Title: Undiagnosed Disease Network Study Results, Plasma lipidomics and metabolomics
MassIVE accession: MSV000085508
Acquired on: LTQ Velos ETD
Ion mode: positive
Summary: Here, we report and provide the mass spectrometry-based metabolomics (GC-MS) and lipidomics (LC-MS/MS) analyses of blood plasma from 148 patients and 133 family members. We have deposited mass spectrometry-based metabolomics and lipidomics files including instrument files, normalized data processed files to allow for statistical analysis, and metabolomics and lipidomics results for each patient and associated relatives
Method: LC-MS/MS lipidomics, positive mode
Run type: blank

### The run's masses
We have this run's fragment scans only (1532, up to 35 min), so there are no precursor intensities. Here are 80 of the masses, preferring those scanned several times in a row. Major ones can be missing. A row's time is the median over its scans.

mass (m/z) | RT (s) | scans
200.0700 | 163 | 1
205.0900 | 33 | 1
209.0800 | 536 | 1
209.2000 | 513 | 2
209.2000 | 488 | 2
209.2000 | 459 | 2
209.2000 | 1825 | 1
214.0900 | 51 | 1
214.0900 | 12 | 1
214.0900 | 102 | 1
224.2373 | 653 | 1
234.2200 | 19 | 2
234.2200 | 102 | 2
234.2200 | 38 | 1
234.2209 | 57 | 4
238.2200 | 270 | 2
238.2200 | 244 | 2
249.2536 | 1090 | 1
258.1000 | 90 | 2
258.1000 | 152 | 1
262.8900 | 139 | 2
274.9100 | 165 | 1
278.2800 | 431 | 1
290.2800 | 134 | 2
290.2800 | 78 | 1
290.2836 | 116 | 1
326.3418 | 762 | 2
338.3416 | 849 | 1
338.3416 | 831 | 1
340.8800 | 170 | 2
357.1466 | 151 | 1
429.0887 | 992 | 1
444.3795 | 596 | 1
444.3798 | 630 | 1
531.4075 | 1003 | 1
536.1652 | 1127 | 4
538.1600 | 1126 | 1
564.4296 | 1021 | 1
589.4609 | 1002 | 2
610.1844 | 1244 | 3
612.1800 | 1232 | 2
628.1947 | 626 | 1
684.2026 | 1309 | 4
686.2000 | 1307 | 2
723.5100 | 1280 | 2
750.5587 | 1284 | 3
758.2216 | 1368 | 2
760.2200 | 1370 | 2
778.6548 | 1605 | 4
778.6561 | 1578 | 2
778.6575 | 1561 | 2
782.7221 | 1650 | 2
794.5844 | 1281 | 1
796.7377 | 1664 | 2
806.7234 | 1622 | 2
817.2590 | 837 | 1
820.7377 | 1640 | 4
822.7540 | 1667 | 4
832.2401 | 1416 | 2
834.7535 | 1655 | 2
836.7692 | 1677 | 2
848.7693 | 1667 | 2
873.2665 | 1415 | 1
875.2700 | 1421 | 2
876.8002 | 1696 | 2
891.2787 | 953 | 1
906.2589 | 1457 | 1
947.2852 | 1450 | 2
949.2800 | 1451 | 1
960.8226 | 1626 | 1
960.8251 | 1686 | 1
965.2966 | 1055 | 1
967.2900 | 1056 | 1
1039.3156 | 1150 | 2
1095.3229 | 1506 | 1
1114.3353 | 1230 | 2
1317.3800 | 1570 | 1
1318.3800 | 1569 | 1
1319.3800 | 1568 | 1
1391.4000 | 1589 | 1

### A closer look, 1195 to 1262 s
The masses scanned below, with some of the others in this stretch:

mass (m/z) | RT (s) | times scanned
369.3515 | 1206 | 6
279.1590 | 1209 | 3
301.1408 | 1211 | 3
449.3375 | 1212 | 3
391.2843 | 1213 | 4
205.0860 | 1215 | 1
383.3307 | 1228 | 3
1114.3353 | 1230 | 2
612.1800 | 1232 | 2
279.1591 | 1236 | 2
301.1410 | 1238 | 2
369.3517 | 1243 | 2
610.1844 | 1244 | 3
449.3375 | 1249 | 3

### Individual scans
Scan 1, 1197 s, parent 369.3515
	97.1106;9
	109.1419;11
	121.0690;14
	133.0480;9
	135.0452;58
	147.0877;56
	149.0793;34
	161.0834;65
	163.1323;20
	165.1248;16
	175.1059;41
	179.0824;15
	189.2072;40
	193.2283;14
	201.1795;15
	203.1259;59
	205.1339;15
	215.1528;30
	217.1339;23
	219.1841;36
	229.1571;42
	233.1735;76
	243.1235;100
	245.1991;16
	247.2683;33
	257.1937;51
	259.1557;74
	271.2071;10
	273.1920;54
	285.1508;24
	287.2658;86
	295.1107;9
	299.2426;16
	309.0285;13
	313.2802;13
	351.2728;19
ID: Composition C27H45+; not identified further. This scan alone may not settle the call. Much of the strong signal is not assigned to this ion.

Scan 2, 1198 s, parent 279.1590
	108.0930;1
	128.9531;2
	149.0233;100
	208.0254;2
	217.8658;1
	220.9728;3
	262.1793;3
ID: Ion C16H23O4+, likely [M+H]+ of C16H22O4; structure open. Confidence 0.98. Likely class: Benzene and substituted derivatives.
Peak formulas, by exact mass: 149.0233 C8H5O3+

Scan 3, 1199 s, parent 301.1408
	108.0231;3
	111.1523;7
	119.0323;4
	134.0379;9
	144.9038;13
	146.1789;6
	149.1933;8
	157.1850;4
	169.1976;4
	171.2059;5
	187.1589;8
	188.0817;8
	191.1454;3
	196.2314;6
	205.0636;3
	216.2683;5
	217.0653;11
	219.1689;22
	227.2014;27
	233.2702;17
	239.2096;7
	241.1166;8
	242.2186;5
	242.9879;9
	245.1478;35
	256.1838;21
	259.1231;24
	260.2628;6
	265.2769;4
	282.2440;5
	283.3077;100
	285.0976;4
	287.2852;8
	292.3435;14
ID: Composition C16H22NaO4+; not identified further. This ion alone may not settle the call. Much of the strong signal is not assigned to this ion.

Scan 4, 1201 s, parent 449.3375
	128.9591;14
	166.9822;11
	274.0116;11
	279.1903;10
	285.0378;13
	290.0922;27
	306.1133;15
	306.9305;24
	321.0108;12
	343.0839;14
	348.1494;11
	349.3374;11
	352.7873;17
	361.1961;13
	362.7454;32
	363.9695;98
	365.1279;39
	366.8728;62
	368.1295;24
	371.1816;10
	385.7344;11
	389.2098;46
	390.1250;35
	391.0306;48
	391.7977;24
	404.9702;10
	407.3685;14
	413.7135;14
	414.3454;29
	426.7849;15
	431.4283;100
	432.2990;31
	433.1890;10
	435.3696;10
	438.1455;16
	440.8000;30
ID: Tentative composition C26H45N2O4+. This scan alone may not settle the call. Much of the strong signal is not assigned to this ion.

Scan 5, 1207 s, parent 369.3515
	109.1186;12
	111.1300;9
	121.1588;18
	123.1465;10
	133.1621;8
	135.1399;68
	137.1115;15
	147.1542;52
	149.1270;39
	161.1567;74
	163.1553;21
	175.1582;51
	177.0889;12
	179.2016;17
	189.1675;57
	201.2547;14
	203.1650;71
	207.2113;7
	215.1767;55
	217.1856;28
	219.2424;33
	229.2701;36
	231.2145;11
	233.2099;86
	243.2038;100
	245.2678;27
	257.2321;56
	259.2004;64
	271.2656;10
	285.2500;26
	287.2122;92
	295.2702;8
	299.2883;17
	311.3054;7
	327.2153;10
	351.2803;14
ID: Composition C27H45+; not identified further. This scan alone may not settle the call. Much of the strong signal is not assigned to this ion.

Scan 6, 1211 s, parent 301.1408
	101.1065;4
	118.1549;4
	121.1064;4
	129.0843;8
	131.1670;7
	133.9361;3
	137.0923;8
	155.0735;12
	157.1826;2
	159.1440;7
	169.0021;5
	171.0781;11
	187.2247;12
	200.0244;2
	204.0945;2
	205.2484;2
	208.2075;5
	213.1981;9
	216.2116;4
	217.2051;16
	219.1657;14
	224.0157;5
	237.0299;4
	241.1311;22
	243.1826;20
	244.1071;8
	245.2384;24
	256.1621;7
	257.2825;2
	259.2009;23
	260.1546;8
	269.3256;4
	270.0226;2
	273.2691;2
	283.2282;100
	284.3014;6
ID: Composition C16H22NaO4+; not identified further. This ion alone may not settle the call. Much of the strong signal is not assigned to this ion.

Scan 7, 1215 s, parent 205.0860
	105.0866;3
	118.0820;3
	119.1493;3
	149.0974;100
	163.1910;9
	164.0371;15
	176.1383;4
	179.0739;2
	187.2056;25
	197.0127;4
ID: Tentative composition C12H13O3+. This scan alone may not settle the call.

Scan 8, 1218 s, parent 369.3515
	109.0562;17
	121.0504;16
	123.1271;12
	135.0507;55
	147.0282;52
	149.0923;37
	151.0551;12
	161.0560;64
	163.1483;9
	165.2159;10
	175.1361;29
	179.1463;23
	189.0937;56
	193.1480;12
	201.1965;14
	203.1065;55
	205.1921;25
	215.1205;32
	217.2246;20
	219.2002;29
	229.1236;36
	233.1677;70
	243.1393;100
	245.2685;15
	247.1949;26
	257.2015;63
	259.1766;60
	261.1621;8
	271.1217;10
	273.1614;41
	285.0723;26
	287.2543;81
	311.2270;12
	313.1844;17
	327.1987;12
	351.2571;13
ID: Composition C27H45+; not identified further. This scan alone may not settle the call. Much of the strong signal is not assigned to this ion.

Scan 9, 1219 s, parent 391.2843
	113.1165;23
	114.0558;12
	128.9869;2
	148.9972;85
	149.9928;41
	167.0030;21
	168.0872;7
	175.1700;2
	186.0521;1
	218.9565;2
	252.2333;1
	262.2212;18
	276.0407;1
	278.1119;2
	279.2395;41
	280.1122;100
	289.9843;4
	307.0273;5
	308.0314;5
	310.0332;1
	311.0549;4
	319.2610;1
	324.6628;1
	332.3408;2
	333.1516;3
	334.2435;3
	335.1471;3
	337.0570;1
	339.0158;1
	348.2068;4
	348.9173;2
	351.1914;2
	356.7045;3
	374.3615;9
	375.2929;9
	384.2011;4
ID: Tentative composition C24H39O4+. This scan alone may not settle the call. Much of the strong signal is not assigned to this ion.

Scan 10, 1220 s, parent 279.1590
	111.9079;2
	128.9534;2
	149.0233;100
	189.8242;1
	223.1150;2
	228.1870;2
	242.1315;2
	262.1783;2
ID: Ion C16H23O4+, likely [M+H]+ of C16H22O4; structure open. Confidence 0.98. Likely class: Benzene and substituted derivatives.
Peak formulas, by exact mass: 149.0233 C8H5O3+

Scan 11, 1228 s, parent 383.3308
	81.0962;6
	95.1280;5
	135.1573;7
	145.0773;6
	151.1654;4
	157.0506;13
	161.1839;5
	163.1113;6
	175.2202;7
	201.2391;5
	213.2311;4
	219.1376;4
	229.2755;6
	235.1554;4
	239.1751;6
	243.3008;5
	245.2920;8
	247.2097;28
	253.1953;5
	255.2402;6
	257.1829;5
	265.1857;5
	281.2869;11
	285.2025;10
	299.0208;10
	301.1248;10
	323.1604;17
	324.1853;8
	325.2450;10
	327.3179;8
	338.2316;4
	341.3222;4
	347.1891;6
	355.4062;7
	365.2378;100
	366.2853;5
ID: By mass alone: 163.1113 C11H15O+, 157.0506 C8H5N4+. Formula: undetermined. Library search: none.

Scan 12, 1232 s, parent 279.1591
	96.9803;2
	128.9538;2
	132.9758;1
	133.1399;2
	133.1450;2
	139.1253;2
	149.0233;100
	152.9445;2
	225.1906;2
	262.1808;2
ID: Ion C16H23O4+, likely [M+H]+ of C16H22O4; structure open. Confidence 0.78. Likely class: Benzene and substituted derivatives. This scan alone may not settle the call.
Candidates for C16H22O4 [M+H]+, with the chance of each: Dibutyl phthalate, CCCCOC(=O)c1ccccc1C(=O)OCCCC: 27%; Diisobutyl phthalate, CC(C)COC(=O)c1ccccc1C(=O)OCC(C)C: 6%; Octyl hydrogen phthalate, CCCCCCCCOC(=O)c1ccccc1C(=O)O: 5%; other: 62%
Peak formulas, by exact mass: 149.0233 C8H5O3+

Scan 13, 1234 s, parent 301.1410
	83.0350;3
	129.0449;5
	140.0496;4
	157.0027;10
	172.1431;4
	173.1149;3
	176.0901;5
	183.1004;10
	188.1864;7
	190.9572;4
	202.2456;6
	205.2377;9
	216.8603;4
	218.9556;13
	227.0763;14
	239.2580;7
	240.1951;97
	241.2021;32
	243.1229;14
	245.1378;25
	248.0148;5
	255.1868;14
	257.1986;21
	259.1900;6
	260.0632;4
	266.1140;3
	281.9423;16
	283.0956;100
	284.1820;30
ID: Composition C16H22NaO4+; not identified further. This ion alone may not settle the call. Much of the strong signal is not assigned to this ion.

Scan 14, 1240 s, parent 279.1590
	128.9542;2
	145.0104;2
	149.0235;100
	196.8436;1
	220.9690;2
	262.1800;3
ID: Ion C16H23O4+, likely [M+H]+ of C16H22O4; structure open. Confidence 0.98. Likely class: Benzene and substituted derivatives.
Peak formulas, by exact mass: 149.0235 C8H5O3+

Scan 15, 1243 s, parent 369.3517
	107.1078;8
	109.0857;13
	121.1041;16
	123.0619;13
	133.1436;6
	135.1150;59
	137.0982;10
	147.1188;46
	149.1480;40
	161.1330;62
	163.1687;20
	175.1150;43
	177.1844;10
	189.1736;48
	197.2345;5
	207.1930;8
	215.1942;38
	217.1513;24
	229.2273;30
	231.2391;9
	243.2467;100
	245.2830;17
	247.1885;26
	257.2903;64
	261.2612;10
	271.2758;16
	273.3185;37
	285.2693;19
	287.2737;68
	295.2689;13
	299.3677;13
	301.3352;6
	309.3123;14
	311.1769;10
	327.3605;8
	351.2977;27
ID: Composition C27H45+; not identified further. This scan alone may not settle the call. Much of the strong signal is not assigned to this ion.

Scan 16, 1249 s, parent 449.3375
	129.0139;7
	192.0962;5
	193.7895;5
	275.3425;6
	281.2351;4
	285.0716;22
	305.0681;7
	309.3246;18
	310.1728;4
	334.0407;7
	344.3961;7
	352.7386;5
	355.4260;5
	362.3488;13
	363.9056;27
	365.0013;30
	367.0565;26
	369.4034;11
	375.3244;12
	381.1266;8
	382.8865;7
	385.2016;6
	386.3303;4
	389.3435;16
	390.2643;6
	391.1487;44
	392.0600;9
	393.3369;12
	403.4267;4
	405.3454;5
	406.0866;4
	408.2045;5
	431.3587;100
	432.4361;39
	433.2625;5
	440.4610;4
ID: Tentative composition C26H45N2O4+. This scan alone may not settle the call. Much of the strong signal is not assigned to this ion.

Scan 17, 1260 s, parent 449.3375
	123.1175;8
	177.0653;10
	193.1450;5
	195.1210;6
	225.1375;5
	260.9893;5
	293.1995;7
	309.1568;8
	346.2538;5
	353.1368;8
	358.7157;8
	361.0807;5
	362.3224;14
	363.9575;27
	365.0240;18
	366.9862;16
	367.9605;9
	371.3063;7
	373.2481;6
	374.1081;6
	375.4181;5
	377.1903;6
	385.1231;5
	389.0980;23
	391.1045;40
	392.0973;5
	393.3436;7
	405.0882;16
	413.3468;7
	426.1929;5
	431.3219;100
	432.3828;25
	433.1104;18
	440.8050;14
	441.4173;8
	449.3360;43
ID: Tentative composition C26H45N2O4+. This scan alone may not settle the call. Much of the strong signal is not assigned to this ion.

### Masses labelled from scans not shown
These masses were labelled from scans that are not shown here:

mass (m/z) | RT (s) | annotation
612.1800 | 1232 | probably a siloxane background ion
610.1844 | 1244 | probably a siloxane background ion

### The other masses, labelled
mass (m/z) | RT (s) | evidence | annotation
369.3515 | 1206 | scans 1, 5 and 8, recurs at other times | probably C27H45+ (the spectrum may be mixed) (perhaps background, or a peak's tail)
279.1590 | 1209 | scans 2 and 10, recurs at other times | probably C16H22O4 [M+H]+ (perhaps background, or a peak's tail)
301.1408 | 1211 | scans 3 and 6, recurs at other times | probably C16H22NaO4+ (the spectrum may be mixed) (perhaps background, or a peak's tail)
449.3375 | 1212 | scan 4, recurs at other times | tentatively C26H45N2O4+ (the spectrum may be mixed) (perhaps background, or a peak's tail)
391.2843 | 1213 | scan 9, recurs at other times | tentatively C24H39O4+ (the spectrum may be mixed) (perhaps background, or a peak's tail)
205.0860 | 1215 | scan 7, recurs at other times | tentatively C12H13O3+ (perhaps background, or a peak's tail)
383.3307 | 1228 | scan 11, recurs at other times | unknown (perhaps background, or a peak's tail)
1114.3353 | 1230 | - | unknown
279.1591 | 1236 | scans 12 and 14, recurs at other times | probably C16H22O4 [M+H]+ (perhaps background, or a peak's tail)
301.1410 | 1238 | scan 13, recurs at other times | probably C16H22NaO4+ (the spectrum may be mixed) (perhaps background, or a peak's tail)
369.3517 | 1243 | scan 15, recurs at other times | probably C27H45+ (the spectrum may be mixed) (perhaps background, or a peak's tail)
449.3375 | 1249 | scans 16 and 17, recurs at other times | tentatively C26H45N2O4+ (the spectrum may be mixed) (perhaps background, or a peak's tail)